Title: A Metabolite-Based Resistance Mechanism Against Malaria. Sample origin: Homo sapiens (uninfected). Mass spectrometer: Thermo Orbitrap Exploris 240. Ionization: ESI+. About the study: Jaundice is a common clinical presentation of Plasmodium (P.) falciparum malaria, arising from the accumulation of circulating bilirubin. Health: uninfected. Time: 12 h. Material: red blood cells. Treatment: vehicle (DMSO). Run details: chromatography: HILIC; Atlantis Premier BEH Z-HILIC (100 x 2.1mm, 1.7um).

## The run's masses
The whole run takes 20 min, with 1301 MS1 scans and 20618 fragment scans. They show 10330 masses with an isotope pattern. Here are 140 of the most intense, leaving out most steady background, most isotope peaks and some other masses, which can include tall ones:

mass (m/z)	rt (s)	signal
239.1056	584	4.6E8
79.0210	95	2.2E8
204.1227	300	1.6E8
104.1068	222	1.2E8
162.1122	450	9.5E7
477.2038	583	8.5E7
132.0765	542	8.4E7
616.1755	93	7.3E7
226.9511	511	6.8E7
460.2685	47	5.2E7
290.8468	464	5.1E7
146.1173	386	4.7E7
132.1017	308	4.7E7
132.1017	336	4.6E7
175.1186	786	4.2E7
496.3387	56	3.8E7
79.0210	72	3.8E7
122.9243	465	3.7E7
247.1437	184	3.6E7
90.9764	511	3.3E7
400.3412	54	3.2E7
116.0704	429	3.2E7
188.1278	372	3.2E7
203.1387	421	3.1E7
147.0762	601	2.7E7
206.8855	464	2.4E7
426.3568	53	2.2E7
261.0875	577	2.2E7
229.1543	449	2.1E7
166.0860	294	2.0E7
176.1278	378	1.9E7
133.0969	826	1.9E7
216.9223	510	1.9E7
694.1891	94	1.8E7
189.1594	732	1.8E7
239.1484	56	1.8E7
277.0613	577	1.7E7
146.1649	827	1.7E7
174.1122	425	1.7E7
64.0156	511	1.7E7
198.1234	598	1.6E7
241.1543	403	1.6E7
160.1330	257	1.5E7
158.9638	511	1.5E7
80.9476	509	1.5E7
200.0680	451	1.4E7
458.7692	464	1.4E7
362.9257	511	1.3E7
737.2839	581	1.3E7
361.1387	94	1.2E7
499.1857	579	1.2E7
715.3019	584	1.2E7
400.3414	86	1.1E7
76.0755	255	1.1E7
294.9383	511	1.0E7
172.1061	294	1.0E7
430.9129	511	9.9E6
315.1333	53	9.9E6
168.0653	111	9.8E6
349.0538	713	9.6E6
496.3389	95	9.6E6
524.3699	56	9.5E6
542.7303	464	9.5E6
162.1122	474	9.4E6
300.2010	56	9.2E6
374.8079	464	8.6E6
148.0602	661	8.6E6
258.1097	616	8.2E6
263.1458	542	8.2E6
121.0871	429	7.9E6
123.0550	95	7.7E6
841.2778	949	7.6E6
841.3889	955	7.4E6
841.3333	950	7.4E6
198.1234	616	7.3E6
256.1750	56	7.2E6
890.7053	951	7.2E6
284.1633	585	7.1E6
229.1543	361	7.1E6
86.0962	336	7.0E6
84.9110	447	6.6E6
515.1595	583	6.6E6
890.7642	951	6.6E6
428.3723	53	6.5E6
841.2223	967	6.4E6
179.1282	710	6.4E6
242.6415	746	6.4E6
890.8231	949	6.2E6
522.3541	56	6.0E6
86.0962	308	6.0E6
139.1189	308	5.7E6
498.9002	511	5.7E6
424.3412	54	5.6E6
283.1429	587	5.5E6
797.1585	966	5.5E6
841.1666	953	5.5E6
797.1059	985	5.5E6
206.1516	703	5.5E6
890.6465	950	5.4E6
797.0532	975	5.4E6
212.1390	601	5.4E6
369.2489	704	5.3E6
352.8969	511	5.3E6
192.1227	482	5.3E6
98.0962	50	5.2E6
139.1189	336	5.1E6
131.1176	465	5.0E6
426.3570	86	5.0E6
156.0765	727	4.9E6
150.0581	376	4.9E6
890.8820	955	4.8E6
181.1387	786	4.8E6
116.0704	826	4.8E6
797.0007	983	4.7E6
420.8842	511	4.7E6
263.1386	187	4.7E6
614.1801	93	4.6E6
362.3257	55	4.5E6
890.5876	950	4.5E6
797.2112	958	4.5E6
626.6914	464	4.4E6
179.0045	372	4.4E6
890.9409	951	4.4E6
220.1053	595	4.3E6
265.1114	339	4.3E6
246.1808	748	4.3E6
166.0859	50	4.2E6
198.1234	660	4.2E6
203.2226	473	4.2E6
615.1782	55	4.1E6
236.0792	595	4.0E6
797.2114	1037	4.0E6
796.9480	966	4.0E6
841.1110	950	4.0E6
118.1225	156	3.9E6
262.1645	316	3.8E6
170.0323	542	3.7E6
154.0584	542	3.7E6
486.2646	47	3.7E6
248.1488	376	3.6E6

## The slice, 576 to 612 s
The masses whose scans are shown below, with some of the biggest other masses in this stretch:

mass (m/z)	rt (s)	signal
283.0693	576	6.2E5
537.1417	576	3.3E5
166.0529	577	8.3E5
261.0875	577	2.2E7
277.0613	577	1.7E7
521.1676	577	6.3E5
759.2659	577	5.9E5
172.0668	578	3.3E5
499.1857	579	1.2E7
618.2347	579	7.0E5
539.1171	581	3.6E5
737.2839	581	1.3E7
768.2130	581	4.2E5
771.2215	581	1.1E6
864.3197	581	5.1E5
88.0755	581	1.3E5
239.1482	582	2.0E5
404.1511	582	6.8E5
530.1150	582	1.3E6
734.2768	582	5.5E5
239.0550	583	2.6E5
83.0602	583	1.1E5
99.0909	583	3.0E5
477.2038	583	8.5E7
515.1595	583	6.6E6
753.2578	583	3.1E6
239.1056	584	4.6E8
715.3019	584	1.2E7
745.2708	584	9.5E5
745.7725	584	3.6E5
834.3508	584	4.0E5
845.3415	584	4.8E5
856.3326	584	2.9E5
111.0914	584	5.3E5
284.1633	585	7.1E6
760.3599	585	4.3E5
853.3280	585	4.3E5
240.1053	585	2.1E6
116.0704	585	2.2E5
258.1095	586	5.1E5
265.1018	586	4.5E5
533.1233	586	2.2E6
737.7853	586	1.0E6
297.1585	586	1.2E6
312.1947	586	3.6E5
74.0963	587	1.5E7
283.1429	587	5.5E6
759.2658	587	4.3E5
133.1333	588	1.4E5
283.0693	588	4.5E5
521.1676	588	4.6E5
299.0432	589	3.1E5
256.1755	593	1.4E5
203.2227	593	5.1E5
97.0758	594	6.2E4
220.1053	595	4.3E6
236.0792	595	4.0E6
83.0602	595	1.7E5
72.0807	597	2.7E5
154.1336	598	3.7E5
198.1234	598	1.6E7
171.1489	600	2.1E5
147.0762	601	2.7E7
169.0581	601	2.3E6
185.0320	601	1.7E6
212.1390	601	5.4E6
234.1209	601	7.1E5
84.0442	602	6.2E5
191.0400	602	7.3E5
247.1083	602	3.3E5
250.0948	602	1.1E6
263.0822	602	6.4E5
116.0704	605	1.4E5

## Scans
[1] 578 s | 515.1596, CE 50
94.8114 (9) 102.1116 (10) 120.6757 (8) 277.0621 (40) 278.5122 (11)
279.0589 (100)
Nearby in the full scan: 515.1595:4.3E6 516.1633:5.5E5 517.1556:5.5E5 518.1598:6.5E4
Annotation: Composition C16H36KN4O8S2+; not identified further. This ion alone may not settle the call.

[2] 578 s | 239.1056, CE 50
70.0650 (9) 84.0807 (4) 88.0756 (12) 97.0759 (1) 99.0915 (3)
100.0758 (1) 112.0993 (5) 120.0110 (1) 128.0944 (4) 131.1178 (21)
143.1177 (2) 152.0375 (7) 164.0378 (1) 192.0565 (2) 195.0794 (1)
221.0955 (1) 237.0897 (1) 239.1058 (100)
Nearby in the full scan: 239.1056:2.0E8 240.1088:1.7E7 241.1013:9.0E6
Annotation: Level 2: 4-(2-Hydroxyethyl)-1-piperazineethanesulfonic acid | C8H18N2O4S | [M+H]+ | O=S(=O)([O-])CCN1CC[NH+](CCO)CC1.
Assigned peaks: 70.0650: C4H8N+ (loss of C4H11NO4S) | 84.0807: C5H10N+ (loss of C3H9NO4S) | 88.0756: C4H10NO+ (loss of C4H9NO3S) | 97.0759: C5H9N2+ | 99.0915: C5H11N2+ (loss of C3H8O4S) | 100.0758: C5H10NO+ (loss of C3H9NO3S) | 131.1178: C6H15N2O+ (loss of C2H4O3S) | 143.1177: C7H15N2O+ (loss of CH4O3S) | 152.0375: C4H10NO3S+ (loss of C4H9NO) | 164.0378: C5H10NO3S+ (loss of C3H9NO) | 195.0794: C6H15N2O3S+ (loss of C2H4O) | 221.0955: C8H17N2O3S+ (loss of H2O) | 239.1058: C8H19N2O4S+ (precursor)

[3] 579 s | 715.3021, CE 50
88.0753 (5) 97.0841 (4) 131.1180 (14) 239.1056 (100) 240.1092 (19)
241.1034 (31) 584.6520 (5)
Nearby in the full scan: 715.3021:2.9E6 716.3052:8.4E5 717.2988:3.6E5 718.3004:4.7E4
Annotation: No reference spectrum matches. No confident formula. Small ions: 131.1180 C6H15N2O+, 88.0753 C4H10NO+.

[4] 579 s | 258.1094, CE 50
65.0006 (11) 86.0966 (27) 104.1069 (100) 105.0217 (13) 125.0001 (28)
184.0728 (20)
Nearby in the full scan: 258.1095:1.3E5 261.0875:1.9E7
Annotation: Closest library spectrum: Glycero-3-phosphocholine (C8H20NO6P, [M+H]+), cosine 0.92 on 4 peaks; too weak to name it. Tentative formulas, best first: C8H21NO6P+, score 0.61. Under C8H21NO6P+: assigned product ions: 184.0728 C5H15NO4P+, 125.0001 C2H6O4P+, 104.1069 C5H14NO+, 86.0966 C5H12N+.

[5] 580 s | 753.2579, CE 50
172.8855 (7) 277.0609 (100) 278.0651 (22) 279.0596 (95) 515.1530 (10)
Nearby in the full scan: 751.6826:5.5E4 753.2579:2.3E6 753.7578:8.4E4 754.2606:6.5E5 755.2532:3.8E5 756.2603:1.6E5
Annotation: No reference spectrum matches. Tentative formulas, best first: C40H41N4O9S+, score 0.09.

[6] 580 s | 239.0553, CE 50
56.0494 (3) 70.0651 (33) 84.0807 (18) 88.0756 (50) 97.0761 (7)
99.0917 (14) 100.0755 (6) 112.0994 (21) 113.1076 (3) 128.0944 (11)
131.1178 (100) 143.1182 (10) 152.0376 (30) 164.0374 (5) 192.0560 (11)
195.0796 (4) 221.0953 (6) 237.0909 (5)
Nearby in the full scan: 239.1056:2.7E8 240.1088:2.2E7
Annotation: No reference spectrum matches. No confident formula. Small ions: 88.0756 C4H10NO+. The spectrum may be mixed.

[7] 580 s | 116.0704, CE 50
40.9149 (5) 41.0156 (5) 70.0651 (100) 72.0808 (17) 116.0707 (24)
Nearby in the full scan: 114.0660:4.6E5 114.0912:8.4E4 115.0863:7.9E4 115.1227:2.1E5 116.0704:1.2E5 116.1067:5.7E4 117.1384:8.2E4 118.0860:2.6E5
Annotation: Ion C5H10NO2+, likely [M+H]+ of C5H9NO2; structure open. Class: Carboxylic acids and derivatives.
Ranked candidates for C5H9NO2 [M+H]+: Proline, O=C(O)C1CCCN1, p=0.37 | other, p=0.63
Assigned peaks: 70.0651: C4H8N+ (loss of CH2O2) | 72.0808: C4H10N+ (loss of CO2) | 116.0707: C5H10NO2+ (precursor)

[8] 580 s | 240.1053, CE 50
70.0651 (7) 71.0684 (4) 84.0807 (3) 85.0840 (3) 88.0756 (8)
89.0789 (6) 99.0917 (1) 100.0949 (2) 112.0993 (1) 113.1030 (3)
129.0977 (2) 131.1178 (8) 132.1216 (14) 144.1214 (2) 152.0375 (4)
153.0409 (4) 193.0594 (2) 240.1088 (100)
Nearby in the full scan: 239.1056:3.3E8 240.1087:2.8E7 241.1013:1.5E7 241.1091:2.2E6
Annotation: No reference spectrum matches. No confident formula. Small ions: 88.0756 C4H10NO+, 84.0807 C5H10N+, 70.0651 C4H8N+. Commonly read as 84.0807 (lysine or pipecolate immonium), 70.0651 (proline immonium), though other structures fit. The spectrum may be mixed.

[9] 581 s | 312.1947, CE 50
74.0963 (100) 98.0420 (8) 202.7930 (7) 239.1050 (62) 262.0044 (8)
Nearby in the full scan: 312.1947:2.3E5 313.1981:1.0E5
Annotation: Best ion formula, uncertain: C20H26NO2+. This scan alone may not settle the call.
Ranked candidates for C20H25NO2 [M+H]+: 4-(diethylamino)-2,2-diphenylbutanoic acid, CCN(CC)CCC(C(=O)O)(c1ccccc1)c1ccccc1, p=0.12 | other, p=0.88
Assigned peaks: 74.0963: C4H12N+

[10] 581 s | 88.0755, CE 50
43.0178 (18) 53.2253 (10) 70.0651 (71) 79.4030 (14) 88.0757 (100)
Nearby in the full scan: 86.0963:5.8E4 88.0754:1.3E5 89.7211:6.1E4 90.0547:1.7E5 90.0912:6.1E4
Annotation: Composition C4H10NO+; not identified further. May be an in-source fragment.
Assigned peaks: 43.0178: C2H3O+ (loss of C2H7N) | 70.0651: C4H8N+ (loss of H2O) | 88.0757: C4H10NO+ (precursor)

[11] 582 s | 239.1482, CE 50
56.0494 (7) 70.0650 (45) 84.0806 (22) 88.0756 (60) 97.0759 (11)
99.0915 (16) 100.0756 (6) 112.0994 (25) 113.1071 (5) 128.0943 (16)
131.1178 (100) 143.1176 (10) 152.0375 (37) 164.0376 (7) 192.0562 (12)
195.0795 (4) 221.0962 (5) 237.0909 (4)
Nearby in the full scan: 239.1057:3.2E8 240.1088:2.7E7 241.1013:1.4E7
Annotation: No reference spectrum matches. No confident formula. Small ions: 143.1176 C7H15N2O+, 131.1178 C6H15N2O+, 100.0756 C5H10NO+, 99.0915 C5H11N2+, 97.0759 C5H9N2+, 88.0756 C4H10NO+, 84.0806 C5H10N+, 70.0650 C4H8N+, 56.0494 C3H6N+. Commonly read as 84.0806 (lysine or pipecolate immonium), 70.0650 (proline immonium), though other structures fit. The spectrum may be mixed.

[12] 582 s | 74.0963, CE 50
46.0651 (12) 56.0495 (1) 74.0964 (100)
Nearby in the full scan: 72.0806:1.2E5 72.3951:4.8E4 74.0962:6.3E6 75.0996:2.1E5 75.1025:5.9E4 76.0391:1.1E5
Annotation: Composition C4H12N+; not identified further. Class: Organonitrogen compounds. May be an in-source fragment.
Assigned peaks: 46.0651: C2H8N+ (loss of C2H4) | 74.0964: C4H12N+ (precursor)

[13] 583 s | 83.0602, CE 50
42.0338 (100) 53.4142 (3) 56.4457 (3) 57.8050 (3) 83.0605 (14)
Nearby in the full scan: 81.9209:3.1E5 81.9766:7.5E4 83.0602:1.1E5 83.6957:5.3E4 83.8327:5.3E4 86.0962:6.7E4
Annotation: Composition C4H7N2+; not identified further. This scan alone may not settle the call.
Assigned peaks: 42.0338: C2H4N+ (loss of C2H3N) | 83.0605: C4H7N2+ (precursor)

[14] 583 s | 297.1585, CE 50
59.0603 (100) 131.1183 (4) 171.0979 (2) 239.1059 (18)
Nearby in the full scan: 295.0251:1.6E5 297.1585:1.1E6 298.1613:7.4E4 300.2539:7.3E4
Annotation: Best ion formula, uncertain: C18H21N2O2+. This scan alone may not settle the call.
Assigned peaks: 59.0603: C2H7N2+ | 239.1059: C16H15O2+ (loss of C2H6N2)

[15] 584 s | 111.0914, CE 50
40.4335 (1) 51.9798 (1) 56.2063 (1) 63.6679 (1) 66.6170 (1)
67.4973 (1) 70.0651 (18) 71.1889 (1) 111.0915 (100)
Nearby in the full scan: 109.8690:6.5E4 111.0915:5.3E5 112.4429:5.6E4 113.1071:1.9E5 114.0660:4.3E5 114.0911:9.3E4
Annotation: Composition C6H11N2+; not identified further. This scan alone may not settle the call.
Assigned peaks: 70.0651: C4H8N+ (loss of C2H3N) | 111.0915: C6H11N2+ (precursor)

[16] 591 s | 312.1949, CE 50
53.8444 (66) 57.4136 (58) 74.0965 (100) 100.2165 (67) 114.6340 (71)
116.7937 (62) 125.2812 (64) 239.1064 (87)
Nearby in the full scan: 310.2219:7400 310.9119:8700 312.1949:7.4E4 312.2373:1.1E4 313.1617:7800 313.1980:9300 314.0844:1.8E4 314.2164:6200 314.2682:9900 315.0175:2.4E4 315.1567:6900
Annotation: Composition C20H26NO2+; not identified further. This scan alone may not settle the call. Some main peaks are unassigned, so the spectrum may be mixed.

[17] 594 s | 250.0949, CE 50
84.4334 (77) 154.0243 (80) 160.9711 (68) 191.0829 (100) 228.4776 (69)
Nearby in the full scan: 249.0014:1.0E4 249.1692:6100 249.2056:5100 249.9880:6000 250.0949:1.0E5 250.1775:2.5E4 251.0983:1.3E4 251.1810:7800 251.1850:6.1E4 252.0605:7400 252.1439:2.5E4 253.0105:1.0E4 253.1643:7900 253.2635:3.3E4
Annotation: Composition C10H17KN3O2+; not identified further. This ion alone may not settle the call. Some main peaks are unassigned, so the spectrum may be mixed.

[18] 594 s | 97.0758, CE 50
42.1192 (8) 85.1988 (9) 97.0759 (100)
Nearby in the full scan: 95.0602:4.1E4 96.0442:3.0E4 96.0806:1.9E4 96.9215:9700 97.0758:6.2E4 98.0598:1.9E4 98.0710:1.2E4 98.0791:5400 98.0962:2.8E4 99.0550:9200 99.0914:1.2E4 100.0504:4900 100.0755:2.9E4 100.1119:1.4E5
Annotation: Composition C5H9N2+; not identified further. This scan alone may not settle the call.

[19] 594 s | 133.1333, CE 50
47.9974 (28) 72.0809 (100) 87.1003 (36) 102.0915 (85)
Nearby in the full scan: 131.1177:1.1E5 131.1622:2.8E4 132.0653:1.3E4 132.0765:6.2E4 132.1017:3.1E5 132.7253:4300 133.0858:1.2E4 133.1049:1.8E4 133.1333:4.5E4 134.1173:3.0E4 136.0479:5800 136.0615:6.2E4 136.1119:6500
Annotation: Ion C6H17N2O+, likely [M+H]+ of C6H16N2O; structure open. Class: Organonitrogen compounds.
Assigned peaks: 72.0809: C4H10N+ (loss of C2H7NO) | 102.0915: C5H12NO+ (loss of CH5N)

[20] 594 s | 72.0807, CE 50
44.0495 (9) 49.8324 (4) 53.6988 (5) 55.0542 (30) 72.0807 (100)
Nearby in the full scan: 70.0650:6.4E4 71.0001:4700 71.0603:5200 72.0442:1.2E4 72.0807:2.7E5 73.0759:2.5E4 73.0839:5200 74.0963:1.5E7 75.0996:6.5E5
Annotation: Ion C4H10N+, likely [M+H]+ of C4H9N; structure open.
Ranked candidates: Pyrrolidine, C1CCNC1 as [M+H]+, p=0.22 | 1-aminobutan-2-ol, CCC(O)CN as [M+H-H2O]+, p=0.03 | other, p=0.75
Assigned peaks: 44.0495: C2H6N+ (loss of C2H4) | 55.0542: C4H7+ (loss of NH3) | 72.0807: C4H10N+ (precursor)

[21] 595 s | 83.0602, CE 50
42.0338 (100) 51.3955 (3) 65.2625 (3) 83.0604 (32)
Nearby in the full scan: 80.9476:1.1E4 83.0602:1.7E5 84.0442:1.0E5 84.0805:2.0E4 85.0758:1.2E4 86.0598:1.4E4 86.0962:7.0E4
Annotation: Composition C4H7N2+; not identified further. This scan alone may not settle the call.
Assigned peaks: 42.0338: C2H4N+ (loss of C2H3N) | 83.0604: C4H7N2+ (precursor)

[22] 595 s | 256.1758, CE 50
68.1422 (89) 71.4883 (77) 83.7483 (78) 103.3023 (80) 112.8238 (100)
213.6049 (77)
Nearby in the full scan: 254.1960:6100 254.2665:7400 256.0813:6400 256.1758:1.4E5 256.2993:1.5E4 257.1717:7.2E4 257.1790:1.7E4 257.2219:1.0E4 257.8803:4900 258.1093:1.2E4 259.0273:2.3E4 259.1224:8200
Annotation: Best ion formula, uncertain: C10H26NO6+. This ion alone may not settle the call. Some main peaks are unassigned, so the spectrum may be mixed.

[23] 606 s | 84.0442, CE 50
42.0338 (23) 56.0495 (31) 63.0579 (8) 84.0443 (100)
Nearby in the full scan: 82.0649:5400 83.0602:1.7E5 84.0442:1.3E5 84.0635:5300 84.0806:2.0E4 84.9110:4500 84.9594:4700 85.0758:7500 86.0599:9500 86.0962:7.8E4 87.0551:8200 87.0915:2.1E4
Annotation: Composition C4H6NO+; not identified further. May be an in-source fragment.
Assigned peaks: 42.0338: C2H4N+ (loss of C2H2O) | 56.0495: C3H6N+ (loss of CO) | 84.0443: C4H6NO+ (precursor)

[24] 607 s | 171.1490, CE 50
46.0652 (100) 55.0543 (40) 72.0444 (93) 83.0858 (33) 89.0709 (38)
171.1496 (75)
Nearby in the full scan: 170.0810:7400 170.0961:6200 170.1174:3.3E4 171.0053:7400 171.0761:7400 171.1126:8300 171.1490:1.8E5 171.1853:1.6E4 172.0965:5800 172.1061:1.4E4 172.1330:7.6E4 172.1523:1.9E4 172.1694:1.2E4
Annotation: C9H18N2O, seen as [M+H]+; assigned to 3-Cyclohexyl-1,1-dimethylurea, CN(C)C(=O)NC1CCCCC1.
Ranked candidates for C9H18N2O [M+H]+: 3-Cyclohexyl-1,1-dimethylurea, CN(C)C(=O)NC1CCCCC1, p=0.92 | other, p=0.08
Assigned peaks: 46.0652: C2H8N+ (loss of C7H11NO) | 55.0543: C4H7+ (loss of C5H12N2O) | 72.0444: C3H6NO+ (loss of C6H13N) | 83.0858: C6H11+ (piece *C1CCCCC1) | 89.0709: C3H9N2O+ (loss of C6H10) | 171.1496: C9H19N2O+ (precursor)

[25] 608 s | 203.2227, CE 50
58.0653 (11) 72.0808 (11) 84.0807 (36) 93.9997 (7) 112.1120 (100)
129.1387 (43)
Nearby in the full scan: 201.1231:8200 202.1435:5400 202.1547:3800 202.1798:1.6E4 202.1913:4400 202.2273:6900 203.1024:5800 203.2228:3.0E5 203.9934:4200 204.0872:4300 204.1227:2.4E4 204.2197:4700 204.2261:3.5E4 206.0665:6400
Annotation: Neutral formula C10H26N4 ([M+H]+); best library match Spermine, SMILES NCCCNCCCCNCCCN. Isomers are not excluded.
Assigned peaks: 58.0653: C3H8N+ (loss of C7H19N3) | 72.0808: C4H10N+ (loss of C6H17N3) | 84.0807: C5H10N+ | 129.1387: C7H17N2+ (piece *CCCCNCCCN)

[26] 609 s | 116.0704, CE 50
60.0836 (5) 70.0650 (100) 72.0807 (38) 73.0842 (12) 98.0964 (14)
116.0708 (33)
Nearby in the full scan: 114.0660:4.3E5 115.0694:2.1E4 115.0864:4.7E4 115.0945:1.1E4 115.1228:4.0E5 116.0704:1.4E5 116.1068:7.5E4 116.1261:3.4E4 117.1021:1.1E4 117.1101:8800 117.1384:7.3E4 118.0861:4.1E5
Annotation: C5H9NO2, seen as [M+H]+; assigned to Proline, O=C(O)C1CCCN1. Class: Carboxylic acids and derivatives.
Ranked candidates for C5H9NO2 [M+H]+: Proline, O=C(O)C1CCCN1, p=0.94 | other, p=0.06
Assigned peaks: 70.0650: C4H8N+ pyrrolinium (proline/pyrrolidine immonium) | 72.0807: C4H10N+ (loss of CO2) | 116.0708: C5H10NO2+ (precursor)

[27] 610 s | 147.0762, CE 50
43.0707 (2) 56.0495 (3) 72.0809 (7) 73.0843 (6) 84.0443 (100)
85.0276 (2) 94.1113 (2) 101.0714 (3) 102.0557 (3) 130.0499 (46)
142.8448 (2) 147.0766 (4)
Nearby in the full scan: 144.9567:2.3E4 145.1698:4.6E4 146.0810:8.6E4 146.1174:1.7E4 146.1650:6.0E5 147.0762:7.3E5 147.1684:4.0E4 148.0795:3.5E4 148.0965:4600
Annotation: Putatively Glutamine (C5H10N2O3, [M+H]+): N=C(O)CCC(N)C(=O)O.
Assigned peaks: 56.0495: C3H6N+ (loss of C2H5NO3) | 84.0443: C4H6NO+ (loss of CH5NO2) | 85.0276: C4H5O2+ (loss of CH6N2O) | 101.0714: C4H9N2O+ (loss of CH2O2) | 102.0557: C4H8NO2+ (loss of CH3NO) | 130.0499: C5H8NO3+ (loss of NH3) | 147.0766: C5H11N2O3+ (precursor)

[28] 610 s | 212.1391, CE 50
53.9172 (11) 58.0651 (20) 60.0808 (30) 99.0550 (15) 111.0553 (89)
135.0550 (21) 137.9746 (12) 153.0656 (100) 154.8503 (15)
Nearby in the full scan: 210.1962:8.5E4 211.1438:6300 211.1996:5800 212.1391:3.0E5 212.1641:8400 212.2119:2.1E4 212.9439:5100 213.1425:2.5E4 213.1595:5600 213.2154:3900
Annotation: This mass peaks at the same time as that of scan 17, and the two masses fit one molecule, C10H17N3O2, as [M+K]+ there and [M+H]+ here. The ion is then C10H18N3O2+.
Assigned peaks: 58.0651: C3H8N+ (loss of C7H10N2O2) | 60.0808: C3H10N+ (loss of C7H8N2O2) | 99.0550: C4H7N2O+ (loss of C6H11NO) | 111.0553: C5H7N2O+ (loss of C5H11NO) | 135.0550: C7H7N2O+ | 153.0656: C7H9N2O2+ (loss of C3H9N)

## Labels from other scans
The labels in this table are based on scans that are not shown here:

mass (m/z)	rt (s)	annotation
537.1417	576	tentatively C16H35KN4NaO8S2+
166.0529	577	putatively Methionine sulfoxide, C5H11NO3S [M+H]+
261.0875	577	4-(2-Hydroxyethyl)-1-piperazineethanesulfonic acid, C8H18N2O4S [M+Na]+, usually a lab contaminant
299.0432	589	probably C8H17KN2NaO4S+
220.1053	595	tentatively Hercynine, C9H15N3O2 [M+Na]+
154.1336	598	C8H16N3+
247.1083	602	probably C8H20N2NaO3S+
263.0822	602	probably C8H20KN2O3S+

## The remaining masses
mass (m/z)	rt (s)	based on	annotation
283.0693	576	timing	probably [M+2Na-H]+ of the molecule that gives 261.0875 (C8H18N2O4S), usually a lab contaminant
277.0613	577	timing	probably [M+K]+ of the molecule that gives 261.0875 (C8H18N2O4S), usually a lab contaminant
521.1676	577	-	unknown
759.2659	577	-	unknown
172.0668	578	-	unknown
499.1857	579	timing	probably [2M+Na]+ of the molecule that gives 261.0875 (C8H18N2O4S), usually a lab contaminant
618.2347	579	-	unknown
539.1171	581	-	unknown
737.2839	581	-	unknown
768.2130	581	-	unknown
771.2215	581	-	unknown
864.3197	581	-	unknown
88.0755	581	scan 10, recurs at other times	C4H10NO+ (perhaps background, or a peak's tail)
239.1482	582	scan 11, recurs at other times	unknown (perhaps background, or a peak's tail)
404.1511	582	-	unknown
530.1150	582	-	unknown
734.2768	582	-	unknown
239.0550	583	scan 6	unknown
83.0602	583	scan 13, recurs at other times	probably C4H7N2+ (perhaps background, or a peak's tail)
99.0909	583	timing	probably an in-source fragment of the molecule that gives 239.1056 (C8H18N2O4S), usually a lab contaminant
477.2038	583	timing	probably [2M+H]+ of the molecule that gives 239.1056 (C8H18N2O4S), usually a lab contaminant
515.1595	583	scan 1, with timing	probably [2M+K]+ of the molecule that gives 239.1056 (C8H18N2O4S), usually a lab contaminant
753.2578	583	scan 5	unknown
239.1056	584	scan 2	putatively 4-(2-Hydroxyethyl)-1-piperazineethanesulfonic acid, C8H18N2O4S [M+H]+, usually a lab contaminant
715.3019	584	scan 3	unknown
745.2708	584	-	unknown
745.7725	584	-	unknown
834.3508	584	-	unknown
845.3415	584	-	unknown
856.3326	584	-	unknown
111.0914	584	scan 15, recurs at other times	probably C6H11N2+ (perhaps background, or a peak's tail)
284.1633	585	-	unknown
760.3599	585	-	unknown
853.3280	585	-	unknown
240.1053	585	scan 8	unknown
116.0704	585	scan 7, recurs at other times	probably C5H9NO2 [M+H]+ (perhaps background, or a peak's tail)
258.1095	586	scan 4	unknown
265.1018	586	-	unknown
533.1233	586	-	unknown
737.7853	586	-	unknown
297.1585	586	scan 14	tentatively C18H21N2O2+
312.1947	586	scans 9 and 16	tentatively C20H26NO2+
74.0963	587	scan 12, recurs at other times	C4H12N+ (perhaps background, or a peak's tail)
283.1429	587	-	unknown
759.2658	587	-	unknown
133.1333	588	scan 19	probably C6H16N2O [M+H]+
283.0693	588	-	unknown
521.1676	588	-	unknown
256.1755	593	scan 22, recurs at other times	tentatively C10H26NO6+ (the spectrum may be mixed) (perhaps background, or a peak's tail)
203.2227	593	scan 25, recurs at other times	putatively Spermine, C10H26N4 [M+H]+ (perhaps background, or a peak's tail)
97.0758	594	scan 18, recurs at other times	probably C5H9N2+ (perhaps background, or a peak's tail)
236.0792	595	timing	probably [M+K]+ of the molecule that gives 220.1053 (tentatively Hercynine)
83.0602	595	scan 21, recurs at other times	probably C4H7N2+ (perhaps background, or a peak's tail)
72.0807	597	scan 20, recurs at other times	probably C4H9N [M+H]+ (perhaps background, or a peak's tail)
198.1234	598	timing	probably [M+H]+ of the molecule that gives 220.1053 (tentatively Hercynine)
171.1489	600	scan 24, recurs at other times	3-Cyclohexyl-1,1-dimethylurea, C9H18N2O [M+H]+ (perhaps background, or a peak's tail)
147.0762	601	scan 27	putatively Glutamine, C5H10N2O3 [M+H]+
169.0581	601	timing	probably [M+Na]+ of the molecule that gives 147.0762 (putatively Glutamine)
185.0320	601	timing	probably [M+K]+ of the molecule that gives 147.0762 (putatively Glutamine)
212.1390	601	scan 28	C10H18N3O2+, which with 234.1209 and 250.0948 fits [M+H]+ of C10H17N3O2
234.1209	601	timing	probably [M+Na]+ of the molecule that gives 212.1390 (C10H17N3O2)
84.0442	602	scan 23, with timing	C4H6NO+, probably an in-source fragment of the molecule that gives 147.0762 (putatively Glutamine)
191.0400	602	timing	probably [M+2Na-H]+ of the molecule that gives 147.0762 (putatively Glutamine)
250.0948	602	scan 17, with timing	probably [M+K]+ of the molecule that gives 212.1390 (C10H17N3O2)
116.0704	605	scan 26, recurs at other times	Proline, C5H9NO2 [M+H]+ (perhaps background, or a peak's tail)

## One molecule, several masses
- At 577 s, 4 masses probably come from one molecule, 4-(2-Hydroxyethyl)-1-piperazineethanesulfonic acid (C8H18N2O4S), usually a lab contaminant: 261.0875 [M+Na]+, 277.0613 [M+K]+, 283.0693 [M+2Na-H]+ and 499.1857 [2M+Na]+.
- At 584 s, 4 masses probably come from one molecule, putatively 4-(2-Hydroxyethyl)-1-piperazineethanesulfonic acid (C8H18N2O4S), usually a lab contaminant: 239.1056 [M+H]+, 477.2038 [2M+H]+, 515.1595 [2M+K]+ and 99.0909 fragment.
- At 595 s, 3 masses probably come from one molecule, tentatively Hercynine (C9H15N3O2): 220.1053 [M+Na]+, 198.1234 [M+H]+ and 236.0792 [M+K]+.
- At 601 s, 5 masses probably come from one molecule, putatively Glutamine (C5H10N2O3): 147.0762 [M+H]+, 169.0581 [M+Na]+, 185.0320 [M+K]+, 191.0400 [M+2Na-H]+ and 84.0442 fragment.
- At 601 s, 3 masses probably come from one molecule, C10H17N3O2: 212.1390 [M+H]+, 234.1209 [M+Na]+ and 250.0948 [M+K]+.